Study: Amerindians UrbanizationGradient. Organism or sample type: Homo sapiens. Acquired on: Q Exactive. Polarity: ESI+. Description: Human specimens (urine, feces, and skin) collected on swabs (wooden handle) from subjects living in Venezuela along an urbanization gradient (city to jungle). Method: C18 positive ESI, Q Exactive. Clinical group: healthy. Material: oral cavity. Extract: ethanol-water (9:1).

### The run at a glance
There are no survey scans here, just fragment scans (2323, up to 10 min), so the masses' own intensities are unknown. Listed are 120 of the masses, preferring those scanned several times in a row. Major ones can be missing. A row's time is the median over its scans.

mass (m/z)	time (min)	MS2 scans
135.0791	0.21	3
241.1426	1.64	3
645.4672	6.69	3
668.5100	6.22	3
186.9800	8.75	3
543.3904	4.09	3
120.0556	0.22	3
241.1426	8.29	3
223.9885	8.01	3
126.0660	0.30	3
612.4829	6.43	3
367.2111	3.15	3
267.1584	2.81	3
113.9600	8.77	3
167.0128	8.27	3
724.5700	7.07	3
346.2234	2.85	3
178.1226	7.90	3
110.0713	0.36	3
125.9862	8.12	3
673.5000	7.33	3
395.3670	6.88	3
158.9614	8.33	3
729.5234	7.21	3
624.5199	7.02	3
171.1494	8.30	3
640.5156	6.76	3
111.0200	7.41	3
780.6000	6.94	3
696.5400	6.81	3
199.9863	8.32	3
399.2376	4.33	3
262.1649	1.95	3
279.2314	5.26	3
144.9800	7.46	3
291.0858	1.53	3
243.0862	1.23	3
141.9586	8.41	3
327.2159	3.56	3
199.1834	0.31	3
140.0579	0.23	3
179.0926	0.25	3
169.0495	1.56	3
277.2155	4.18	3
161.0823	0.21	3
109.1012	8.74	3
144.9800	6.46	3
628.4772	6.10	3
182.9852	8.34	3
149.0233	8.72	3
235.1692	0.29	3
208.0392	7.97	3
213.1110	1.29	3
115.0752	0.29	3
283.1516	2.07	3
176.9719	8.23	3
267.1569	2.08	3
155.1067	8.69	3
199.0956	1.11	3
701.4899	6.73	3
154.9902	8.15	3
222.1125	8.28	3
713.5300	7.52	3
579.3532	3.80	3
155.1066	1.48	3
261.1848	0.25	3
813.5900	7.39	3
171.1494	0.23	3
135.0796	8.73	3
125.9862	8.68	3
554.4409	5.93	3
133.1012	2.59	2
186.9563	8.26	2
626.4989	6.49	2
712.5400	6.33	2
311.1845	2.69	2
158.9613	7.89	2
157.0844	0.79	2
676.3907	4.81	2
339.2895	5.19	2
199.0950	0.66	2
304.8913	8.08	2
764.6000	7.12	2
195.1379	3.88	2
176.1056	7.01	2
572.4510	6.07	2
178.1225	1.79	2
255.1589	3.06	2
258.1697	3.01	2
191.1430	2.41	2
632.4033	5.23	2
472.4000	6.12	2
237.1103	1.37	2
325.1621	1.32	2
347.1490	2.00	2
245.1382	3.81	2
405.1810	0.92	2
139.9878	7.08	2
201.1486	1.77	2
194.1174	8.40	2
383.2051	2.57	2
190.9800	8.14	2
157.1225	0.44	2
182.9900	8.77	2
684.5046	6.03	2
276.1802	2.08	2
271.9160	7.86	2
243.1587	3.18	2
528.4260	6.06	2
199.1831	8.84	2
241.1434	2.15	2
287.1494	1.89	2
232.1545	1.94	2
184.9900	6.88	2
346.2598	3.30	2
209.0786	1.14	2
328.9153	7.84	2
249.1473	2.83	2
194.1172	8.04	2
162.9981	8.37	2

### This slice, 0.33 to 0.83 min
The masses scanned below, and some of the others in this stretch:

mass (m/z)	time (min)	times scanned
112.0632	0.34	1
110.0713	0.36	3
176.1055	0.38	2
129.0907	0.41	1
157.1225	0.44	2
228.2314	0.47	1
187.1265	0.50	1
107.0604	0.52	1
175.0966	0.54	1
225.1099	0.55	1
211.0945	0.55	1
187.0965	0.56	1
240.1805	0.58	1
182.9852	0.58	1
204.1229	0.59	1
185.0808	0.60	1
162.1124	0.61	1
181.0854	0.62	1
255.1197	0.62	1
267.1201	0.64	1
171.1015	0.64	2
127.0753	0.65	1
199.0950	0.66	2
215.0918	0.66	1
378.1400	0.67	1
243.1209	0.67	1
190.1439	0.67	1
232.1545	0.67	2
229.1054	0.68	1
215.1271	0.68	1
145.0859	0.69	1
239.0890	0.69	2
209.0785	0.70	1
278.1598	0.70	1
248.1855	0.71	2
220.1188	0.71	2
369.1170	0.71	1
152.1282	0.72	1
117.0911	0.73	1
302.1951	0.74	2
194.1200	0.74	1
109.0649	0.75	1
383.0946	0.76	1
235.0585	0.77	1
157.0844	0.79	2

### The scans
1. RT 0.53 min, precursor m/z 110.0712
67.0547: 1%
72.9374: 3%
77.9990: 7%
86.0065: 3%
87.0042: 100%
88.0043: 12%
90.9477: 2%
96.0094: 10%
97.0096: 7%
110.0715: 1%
The ion is C5H8N3+. This scan alone may not settle the call. Some main peaks are unassigned, so the spectrum may be mixed.

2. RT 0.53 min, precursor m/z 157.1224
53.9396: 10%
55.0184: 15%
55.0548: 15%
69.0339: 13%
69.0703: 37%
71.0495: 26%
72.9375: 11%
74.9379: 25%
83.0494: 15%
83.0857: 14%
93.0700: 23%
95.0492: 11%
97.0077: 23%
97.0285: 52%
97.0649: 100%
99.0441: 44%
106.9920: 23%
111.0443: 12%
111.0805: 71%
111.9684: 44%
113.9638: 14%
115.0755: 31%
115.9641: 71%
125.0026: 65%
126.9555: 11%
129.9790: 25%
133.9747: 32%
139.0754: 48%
Ion C9H17O2+, likely [M+H]+ of C9H16O2; structure open. Some main peaks are unassigned, so the spectrum may be mixed.

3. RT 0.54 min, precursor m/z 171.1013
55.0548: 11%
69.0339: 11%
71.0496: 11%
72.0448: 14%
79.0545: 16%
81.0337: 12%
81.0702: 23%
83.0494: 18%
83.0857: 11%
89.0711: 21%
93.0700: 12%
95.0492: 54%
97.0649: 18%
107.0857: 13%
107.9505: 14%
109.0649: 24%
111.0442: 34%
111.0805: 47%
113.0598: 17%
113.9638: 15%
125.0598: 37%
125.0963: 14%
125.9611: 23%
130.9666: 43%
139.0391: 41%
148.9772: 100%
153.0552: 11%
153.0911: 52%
Ion C9H15O3+, likely [M+H]+ of C9H14O3; structure open. (p = 0.96).
Assigned peaks: 55.0548 C4H7+; 69.0339 C4H5O+; 71.0496 C4H7O+; 79.0545 C6H7+ (loss of C3H8O3); 81.0337 C5H5O+ (loss of C4H10O2); 81.0702 C6H9+ (loss of C3H6O3); 83.0494 C5H7O+ (loss of C4H8O2); 83.0857 C6H11+ (loss of C3H4O3); 93.0700 C7H9+ (loss of C2H6O3); 95.0492 C6H7O+ (loss of C3H8O2); 97.0649 C6H9O+ (loss of C3H6O2); 107.0857 C8H11+ (loss of CH2O2 + H2O); 109.0649 C7H9O+ (loss of C2H6O2); 111.0442 C6H7O2+ (loss of C3H8O); 111.0805 C7H11O+ (loss of C2H4O2); 113.0598 C6H9O2+ (loss of C3H6O); 125.0598 C7H9O2+ (loss of C2H6O)

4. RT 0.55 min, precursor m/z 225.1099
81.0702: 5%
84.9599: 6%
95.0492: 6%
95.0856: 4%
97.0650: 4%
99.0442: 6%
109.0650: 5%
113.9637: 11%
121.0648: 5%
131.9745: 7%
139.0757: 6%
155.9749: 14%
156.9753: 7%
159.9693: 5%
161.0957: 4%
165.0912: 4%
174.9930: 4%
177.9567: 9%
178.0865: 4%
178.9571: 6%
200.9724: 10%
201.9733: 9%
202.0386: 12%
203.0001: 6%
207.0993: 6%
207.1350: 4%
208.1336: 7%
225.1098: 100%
Tentative composition C10H18NaO4+. This scan alone may not settle the call.

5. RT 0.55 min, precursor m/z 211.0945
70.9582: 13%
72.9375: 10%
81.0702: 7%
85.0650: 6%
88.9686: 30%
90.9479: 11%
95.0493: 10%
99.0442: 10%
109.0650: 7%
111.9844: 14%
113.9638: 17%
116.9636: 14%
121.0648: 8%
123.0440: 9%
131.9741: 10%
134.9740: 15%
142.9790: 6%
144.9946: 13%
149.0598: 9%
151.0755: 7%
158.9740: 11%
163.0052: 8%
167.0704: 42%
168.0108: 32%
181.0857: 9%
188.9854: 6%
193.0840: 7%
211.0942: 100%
Mass differences fit H2O to 193.0840. Low-mass fragments fit 85.0650 C5H9O+, 81.0702 C6H9+. Formula: undetermined. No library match.

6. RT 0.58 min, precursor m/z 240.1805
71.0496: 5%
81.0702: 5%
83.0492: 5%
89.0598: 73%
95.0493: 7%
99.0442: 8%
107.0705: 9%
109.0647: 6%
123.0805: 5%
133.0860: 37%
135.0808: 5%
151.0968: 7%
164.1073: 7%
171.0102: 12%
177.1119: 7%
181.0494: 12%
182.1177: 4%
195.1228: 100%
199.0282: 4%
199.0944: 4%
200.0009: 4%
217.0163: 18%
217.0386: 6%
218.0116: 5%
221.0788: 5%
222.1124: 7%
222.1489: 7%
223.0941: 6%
Ion C10H26NO5+, likely [M+NH4]+ of C10H22O5; structure open. This scan alone may not settle the call. (p = 0.76).
Chance of each structure for C10H22O5 [M+NH4]+: 3,6,9,12-Tetraoxatetradecan-1-ol, CCOCCOCCOCCOCCO: 0.23; not listed: 0.77
Assigned peaks: 71.0496 C4H7O+; 81.0702 C6H9+; 83.0492 C5H7O+; 89.0598 C4H9O2+; 95.0493 C6H7O+; 99.0442 C5H7O2+; 107.0705 C4H11O3+; 109.0647 C7H9O+; 151.0968 C6H15O4+ (loss of C4H11NO); 177.1119 C8H17O4+; 195.1228 C8H19O5+ (loss of C2H7N)

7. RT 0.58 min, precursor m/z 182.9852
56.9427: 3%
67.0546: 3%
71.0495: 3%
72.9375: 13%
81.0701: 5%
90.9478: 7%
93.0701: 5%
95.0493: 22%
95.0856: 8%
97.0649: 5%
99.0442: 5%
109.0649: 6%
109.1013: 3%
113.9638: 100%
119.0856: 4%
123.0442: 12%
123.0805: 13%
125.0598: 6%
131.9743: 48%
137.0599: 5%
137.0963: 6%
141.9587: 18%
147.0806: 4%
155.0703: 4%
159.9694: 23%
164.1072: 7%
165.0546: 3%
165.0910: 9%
Likely iron adduct ion: FeC5H7N2O2+. This scan alone may not settle the call. (p = 0.92)

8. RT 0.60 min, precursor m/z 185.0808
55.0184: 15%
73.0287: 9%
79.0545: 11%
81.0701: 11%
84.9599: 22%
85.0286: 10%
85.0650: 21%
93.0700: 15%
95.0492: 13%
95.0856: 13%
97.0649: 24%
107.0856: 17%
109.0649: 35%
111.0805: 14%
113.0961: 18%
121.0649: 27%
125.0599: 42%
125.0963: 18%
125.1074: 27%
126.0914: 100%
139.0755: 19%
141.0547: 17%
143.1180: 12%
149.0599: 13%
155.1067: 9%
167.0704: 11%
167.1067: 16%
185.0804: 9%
The ion is C9H13O4+. (p = 0.95).
Assigned peaks: 55.0184 C3H3O+; 73.0287 C3H5O2+; 79.0545 C6H7+; 81.0701 C6H9+; 85.0286 C4H5O2+; 85.0650 C5H9O+; 93.0700 C7H9+ (loss of C2H4O4); 95.0492 C6H7O+ (loss of C3H6O3); 95.0856 C7H11+ (loss of C2H2O4); 97.0649 C6H9O+ (loss of C3H4O3); 107.0856 C8H11+ (loss of CH2O4); 109.0649 C7H9O+ (loss of C2H4O3); 111.0805 C7H11O+ (loss of C2H2O3); 113.0961 C7H13O+ (loss of C2O3); 121.0649 C8H9O+ (loss of CH2O2 + H2O); 125.0599 C7H9O2+ (loss of C2H4O2); 139.0755 C8H11O2+ (loss of CH2O2); 141.0547 C7H9O3+ (loss of C2H4O); 149.0599 C9H9O2+ (loss of 2 H2O); 167.0704 C9H11O3+ (loss of H2O); 185.0804 precursor

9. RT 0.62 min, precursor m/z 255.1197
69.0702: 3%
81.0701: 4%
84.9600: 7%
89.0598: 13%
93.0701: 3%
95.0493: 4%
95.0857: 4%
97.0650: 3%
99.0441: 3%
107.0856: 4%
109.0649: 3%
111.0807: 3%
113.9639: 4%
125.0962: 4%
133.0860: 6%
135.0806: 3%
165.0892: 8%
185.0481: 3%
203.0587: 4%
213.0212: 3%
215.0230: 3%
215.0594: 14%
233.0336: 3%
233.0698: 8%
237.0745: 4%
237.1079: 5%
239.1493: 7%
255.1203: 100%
Ion C11H20NaO5+, likely [M+Na]+ of C11H20O5; structure open. (p = 0.91).
Assigned peaks: 69.0702 C5H9+; 81.0701 C6H9+; 89.0598 C4H9O2+; 93.0701 C7H9+; 95.0493 C6H7O+; 95.0857 C7H11+; 97.0650 C6H9O+; 99.0441 C5H7O2+; 107.0856 C8H11+; 109.0649 C7H9O+; 111.0807 C7H11O+; 165.0892 C8H14NaO2+ (loss of C3H6O3); 255.1203 precursor

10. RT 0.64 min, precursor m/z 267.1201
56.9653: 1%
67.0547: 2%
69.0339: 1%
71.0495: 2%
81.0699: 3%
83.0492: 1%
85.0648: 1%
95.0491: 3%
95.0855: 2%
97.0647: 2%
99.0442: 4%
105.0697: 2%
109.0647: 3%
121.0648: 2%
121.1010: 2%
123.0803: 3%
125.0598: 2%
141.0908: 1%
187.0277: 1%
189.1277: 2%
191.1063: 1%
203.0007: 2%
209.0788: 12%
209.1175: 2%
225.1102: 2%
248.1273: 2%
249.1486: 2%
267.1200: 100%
Tentative composition C12H20NaO5+. (p = 0.59).
Assigned peaks: 67.0547 C5H7+; 69.0339 C4H5O+; 71.0495 C4H7O+; 81.0699 C6H9+; 83.0492 C5H7O+; 85.0648 C5H9O+; 95.0491 C6H7O+; 95.0855 C7H11+; 97.0647 C6H9O+; 99.0442 C5H7O2+; 105.0697 C8H9+; 109.0647 C7H9O+; 121.0648 C8H9O+; 125.0598 C7H9O2+; 141.0908 C8H13O2+; 191.1063 C12H15O2+; 209.0788 C9H14NaO4+ (loss of C3H6O); 209.1175 C12H17O3+; 225.1102 C10H18NaO4+ (loss of C2H2O); 267.1200 precursor

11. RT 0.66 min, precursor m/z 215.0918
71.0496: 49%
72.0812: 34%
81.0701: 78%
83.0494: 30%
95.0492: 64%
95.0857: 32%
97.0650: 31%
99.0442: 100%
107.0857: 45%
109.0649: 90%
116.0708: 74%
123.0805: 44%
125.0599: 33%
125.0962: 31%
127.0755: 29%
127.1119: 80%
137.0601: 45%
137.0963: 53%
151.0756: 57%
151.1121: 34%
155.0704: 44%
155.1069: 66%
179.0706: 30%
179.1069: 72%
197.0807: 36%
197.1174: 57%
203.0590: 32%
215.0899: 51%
Mass differences fit H2O to 197.0807, 2 H2O to 179.0706, C2H4O2 to 155.0704, CH2O2 + H2O to 151.0756. Low-mass fragments fit 107.0857 C8H11+, 97.0650 C6H9O+, 95.0857 C7H11+, 83.0494 C5H7O+, 81.0701 C6H9+, 72.0812 C4H10N+, 71.0496 C4H7O+. Formula: undetermined. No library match.

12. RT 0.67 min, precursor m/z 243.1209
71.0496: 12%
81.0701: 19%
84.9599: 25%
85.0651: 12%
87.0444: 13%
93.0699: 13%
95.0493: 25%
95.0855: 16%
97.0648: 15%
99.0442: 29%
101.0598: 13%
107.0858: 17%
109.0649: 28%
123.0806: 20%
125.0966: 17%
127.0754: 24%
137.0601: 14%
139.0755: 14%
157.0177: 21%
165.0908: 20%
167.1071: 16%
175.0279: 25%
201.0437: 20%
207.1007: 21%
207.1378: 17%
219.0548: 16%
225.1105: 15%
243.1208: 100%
Tentative composition C10H20NaO5+. This ion alone may not settle the call. (p = 0.82).
Assigned peaks: 71.0496 C4H7O+; 81.0701 C6H9+; 85.0651 C5H9O+; 87.0444 C4H7O2+; 93.0699 C7H9+; 95.0493 C6H7O+; 95.0855 C7H11+; 97.0648 C6H9O+; 99.0442 C5H7O2+; 101.0598 C5H9O2+; 107.0858 C8H11+; 109.0649 C7H9O+; 127.0754 C7H11O2+; 137.0601 C8H9O2+; 139.0755 C8H11O2+; 165.0908 C10H13O2+; 167.1071 C10H15O2+; 225.1105 C10H18NaO4+ (loss of H2O); 243.1208 precursor

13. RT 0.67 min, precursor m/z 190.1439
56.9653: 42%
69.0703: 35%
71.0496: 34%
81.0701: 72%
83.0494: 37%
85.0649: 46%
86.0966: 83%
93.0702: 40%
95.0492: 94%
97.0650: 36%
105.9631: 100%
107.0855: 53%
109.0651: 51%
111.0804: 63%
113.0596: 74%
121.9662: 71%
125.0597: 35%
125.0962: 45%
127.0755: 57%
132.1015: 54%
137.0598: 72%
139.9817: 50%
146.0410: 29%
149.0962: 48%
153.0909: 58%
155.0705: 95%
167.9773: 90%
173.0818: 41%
The ion is C9H20NO3+. This scan alone may not settle the call. (p = 0.98).
Assigned peaks: 69.0703 C5H9+; 71.0496 C4H7O+; 81.0701 C6H9+; 83.0494 C5H7O+; 85.0649 C5H9O+; 86.0966 C5H12N+; 93.0702 C7H9+; 95.0492 C6H7O+; 97.0650 C6H9O+; 107.0855 C8H11+; 109.0651 C7H9O+; 111.0804 C7H11O+; 113.0596 C6H9O2+; 127.0755 C7H11O2+; 132.1015 C6H14NO2+ (loss of C3H6O)

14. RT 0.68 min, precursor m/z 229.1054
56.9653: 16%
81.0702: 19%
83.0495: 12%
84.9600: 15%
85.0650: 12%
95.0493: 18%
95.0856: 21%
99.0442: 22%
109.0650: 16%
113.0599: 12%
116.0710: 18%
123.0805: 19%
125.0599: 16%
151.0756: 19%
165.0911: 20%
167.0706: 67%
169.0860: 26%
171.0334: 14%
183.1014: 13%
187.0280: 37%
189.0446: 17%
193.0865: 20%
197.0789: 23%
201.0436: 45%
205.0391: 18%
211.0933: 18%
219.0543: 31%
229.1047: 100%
Mass differences fit CH4O to 197.0789. Low-mass fragments fit 125.0599 C7H9O2+, 95.0856 C7H11+, 85.0650 C5H9O+. Formula: undetermined. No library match.

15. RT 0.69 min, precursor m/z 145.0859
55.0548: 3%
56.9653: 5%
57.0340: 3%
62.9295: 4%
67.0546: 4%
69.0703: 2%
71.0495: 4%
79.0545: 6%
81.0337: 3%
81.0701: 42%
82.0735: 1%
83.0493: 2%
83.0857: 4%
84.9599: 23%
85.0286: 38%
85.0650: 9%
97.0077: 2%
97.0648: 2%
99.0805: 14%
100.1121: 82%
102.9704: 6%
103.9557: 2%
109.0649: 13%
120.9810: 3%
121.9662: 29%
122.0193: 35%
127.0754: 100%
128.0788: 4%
Ion C7H13O3+, likely [M+H]+ of C7H12O3; structure open. (p = 0.92).
Assigned peaks: 67.0546 C5H7+ (loss of C2H6O3); 71.0495 C4H7O+ (loss of C3H6O2); 79.0545 C6H7+; 81.0701 C6H9+ (loss of CH2O2 + H2O); 83.0857 C6H11+ (loss of CH2O3); 85.0286 C4H5O2+ (loss of C3H8O); 85.0650 C5H9O+ (loss of C2H4O2); 99.0805 C6H11O+ (loss of CH2O2); 109.0649 C7H9O+ (loss of 2 H2O); 127.0754 C7H11O2+ (loss of H2O)

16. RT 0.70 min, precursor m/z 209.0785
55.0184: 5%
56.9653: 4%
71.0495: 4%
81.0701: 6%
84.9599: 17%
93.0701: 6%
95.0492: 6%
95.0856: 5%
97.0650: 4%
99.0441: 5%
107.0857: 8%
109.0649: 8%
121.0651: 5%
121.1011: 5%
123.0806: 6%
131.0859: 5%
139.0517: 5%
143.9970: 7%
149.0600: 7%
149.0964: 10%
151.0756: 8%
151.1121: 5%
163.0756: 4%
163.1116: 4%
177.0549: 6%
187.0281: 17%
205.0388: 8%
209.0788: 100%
The ion is C9H14NaO4+. This ion alone may not settle the call.

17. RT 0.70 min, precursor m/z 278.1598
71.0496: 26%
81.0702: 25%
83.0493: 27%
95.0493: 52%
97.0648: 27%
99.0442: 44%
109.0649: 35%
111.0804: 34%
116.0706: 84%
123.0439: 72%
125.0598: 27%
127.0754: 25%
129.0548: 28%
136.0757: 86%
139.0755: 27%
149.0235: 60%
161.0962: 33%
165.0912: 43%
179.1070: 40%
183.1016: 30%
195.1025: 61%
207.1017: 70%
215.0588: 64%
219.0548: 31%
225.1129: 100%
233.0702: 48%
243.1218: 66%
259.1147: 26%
Tentative composition C12H24NO6+. (p = 0.81).
Assigned peaks: 71.0496 C4H7O+; 81.0702 C6H9+; 83.0493 C5H7O+; 95.0493 C6H7O+; 97.0648 C6H9O+; 99.0442 C5H7O2+; 109.0649 C7H9O+; 111.0804 C7H11O+; 123.0439 C7H7O2+; 125.0598 C7H9O2+; 127.0754 C7H11O2+; 129.0548 C6H9O3+; 139.0755 C8H11O2+; 149.0235 C8H5O3+; 161.0962 C11H13O+; 165.0912 C10H13O2+; 179.1070 C11H15O2+; 183.1016 C10H15O3+; 195.1025 C11H15O3+; 207.1017 C12H15O3+; 225.1129 C12H17O4+ (loss of 2 H2O + NH3); 243.1218 C12H19O5+ (loss of H2O + NH3)

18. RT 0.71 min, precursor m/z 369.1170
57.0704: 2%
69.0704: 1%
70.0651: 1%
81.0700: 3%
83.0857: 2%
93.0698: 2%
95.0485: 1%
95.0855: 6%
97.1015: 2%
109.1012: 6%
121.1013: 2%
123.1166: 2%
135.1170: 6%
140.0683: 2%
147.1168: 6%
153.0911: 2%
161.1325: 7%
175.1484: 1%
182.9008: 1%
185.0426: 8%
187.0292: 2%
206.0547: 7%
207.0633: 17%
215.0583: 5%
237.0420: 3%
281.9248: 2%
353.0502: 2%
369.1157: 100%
Tentative composition C15H22NaO9+. (p = 0.79).
Assigned peaks: 57.0704 C4H9+; 69.0704 C5H9+; 81.0700 C6H9+; 83.0857 C6H11+; 93.0698 C7H9+; 95.0485 C6H7O+; 95.0855 C7H11+; 97.1015 C7H13+; 109.1012 C8H13+; 123.1166 C9H15+; 135.1170 C10H15+; 147.1168 C11H15+; 161.1325 C12H17+; 185.0426 C6H10NaO5+; 206.0547 C9H11NaO4+•; 207.0633 C9H12NaO4+; 369.1157 precursor

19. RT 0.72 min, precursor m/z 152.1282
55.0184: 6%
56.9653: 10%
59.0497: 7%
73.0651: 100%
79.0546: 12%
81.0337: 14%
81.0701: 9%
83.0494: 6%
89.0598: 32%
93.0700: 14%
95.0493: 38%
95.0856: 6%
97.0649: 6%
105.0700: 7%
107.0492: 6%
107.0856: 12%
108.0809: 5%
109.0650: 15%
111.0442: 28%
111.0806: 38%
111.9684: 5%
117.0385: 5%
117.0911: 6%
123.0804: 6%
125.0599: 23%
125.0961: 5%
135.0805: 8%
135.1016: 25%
[M+NH4]+ of C6H14O3; best candidate, uncertain: 2-(2-Ethoxyethoxy)ethanol, CCOCCOCCO.

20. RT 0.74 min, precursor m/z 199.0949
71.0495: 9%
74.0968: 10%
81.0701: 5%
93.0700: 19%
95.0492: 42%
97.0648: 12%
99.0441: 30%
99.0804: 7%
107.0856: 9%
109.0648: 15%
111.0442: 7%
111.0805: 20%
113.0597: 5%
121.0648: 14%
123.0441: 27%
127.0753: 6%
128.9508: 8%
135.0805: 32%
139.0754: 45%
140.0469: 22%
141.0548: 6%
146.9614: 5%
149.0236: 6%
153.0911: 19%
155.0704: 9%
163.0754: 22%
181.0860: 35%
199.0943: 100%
Low-mass fragments fit 107.0856 C8H11+, 93.0700 C7H9+, 81.0701 C6H9+, 71.0495 C4H7O+. Formula: undetermined. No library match.

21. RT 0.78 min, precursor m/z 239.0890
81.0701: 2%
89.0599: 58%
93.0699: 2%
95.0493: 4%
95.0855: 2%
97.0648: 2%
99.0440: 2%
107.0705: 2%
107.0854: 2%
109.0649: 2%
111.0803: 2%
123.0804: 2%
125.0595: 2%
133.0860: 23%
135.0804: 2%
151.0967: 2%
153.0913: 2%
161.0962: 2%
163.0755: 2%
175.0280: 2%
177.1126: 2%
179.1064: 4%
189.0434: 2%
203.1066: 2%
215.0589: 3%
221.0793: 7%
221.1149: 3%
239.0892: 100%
Ion C10H16NaO5+, likely [M+Na]+ of C10H16O5; structure open. This scan alone may not settle the call. (p = 0.87).
Assigned peaks: 89.0599 C4H9O2+; 95.0493 C6H7O+; 109.0649 C7H9O+; 221.0793 C10H14NaO4+ (loss of H2O); 239.0892 precursor

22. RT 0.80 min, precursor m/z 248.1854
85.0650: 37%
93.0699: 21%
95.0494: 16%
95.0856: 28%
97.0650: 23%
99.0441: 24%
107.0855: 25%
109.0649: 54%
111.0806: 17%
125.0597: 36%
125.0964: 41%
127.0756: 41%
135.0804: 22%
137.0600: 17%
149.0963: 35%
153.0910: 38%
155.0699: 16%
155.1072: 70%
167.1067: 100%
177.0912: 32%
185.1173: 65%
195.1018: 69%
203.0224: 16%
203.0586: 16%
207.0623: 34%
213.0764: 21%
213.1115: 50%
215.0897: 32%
Ion C12H26NO4+, likely [M+NH4]+ of C12H22O4; structure open. (p = 0.88).
Assigned peaks: 85.0650 C5H9O+; 93.0699 C7H9+; 95.0494 C6H7O+; 95.0856 C7H11+; 97.0650 C6H9O+; 99.0441 C5H7O2+; 107.0855 C8H11+; 109.0649 C7H9O+; 111.0806 C7H11O+; 125.0597 C7H9O2+; 127.0756 C7H11O2+; 155.1072 C9H15O2+; 167.1067 C10H15O2+; 185.1173 C10H17O3+

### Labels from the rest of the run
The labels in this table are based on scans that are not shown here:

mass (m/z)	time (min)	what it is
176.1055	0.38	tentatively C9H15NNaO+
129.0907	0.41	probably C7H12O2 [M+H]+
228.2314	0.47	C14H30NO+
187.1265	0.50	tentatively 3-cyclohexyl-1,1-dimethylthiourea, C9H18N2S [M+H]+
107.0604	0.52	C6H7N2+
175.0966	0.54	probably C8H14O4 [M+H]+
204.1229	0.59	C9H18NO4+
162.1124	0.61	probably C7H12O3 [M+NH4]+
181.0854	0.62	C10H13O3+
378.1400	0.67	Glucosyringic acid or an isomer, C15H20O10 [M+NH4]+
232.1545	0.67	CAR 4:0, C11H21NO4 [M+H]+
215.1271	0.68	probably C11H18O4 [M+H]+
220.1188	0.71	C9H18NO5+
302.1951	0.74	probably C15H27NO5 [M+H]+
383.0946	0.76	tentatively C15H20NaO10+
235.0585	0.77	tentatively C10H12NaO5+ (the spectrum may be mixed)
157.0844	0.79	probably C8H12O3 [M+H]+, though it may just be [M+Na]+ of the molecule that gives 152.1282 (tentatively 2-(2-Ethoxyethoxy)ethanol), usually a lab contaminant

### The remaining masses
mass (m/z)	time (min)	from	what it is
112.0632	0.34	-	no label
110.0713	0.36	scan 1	probably C5H8N3+ (the spectrum may be mixed)
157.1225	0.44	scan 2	probably C9H16O2 [M+H]+ (the spectrum may be mixed)
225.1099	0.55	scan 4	tentatively C10H18NaO4+
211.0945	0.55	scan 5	no label
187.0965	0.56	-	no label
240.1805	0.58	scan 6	probably C10H22O5 [M+NH4]+
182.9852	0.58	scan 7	probably an iron adduct ion
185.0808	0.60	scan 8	C9H13O4+
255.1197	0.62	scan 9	probably C11H20O5 [M+Na]+
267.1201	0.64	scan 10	tentatively C12H20NaO5+
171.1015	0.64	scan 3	probably C9H14O3 [M+H]+
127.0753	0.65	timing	probably [M+H-H2O]+ of the molecule that gives 145.0859 (C7H12O3)
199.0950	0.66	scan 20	no label
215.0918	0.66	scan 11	no label
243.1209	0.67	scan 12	tentatively C10H20NaO5+
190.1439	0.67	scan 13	probably C9H20NO3+
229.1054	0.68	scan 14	no label
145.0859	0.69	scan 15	probably C7H12O3 [M+H]+
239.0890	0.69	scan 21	probably C10H16O5 [M+Na]+
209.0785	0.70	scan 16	probably C9H14NaO4+
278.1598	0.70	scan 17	tentatively C12H24NO6+
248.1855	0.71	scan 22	probably C12H22O4 [M+NH4]+
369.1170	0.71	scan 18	tentatively C15H22NaO9+
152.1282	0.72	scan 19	tentatively 2-(2-Ethoxyethoxy)ethanol, C6H14O3 [M+NH4]+, usually a lab contaminant
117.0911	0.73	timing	probably [M+H-H2O]+ of the molecule that gives 152.1282 (tentatively 2-(2-Ethoxyethoxy)ethanol), usually a lab contaminant
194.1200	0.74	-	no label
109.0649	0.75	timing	probably [M+H-2H2O]+ of the molecule that gives 145.0859 (C7H12O3)

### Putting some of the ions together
- At 0.69 min, 3 masses probably come from one molecule, C7H12O3: 145.0859 [M+H]+, 127.0753 [M+H-H2O]+ and 109.0649 [M+H-2H2O]+.
- At 0.72 min, 2 masses probably come from one molecule, tentatively 2-(2-Ethoxyethoxy)ethanol (C6H14O3), usually a lab contaminant: 152.1282 [M+NH4]+ and 117.0911 [M+H-H2O]+.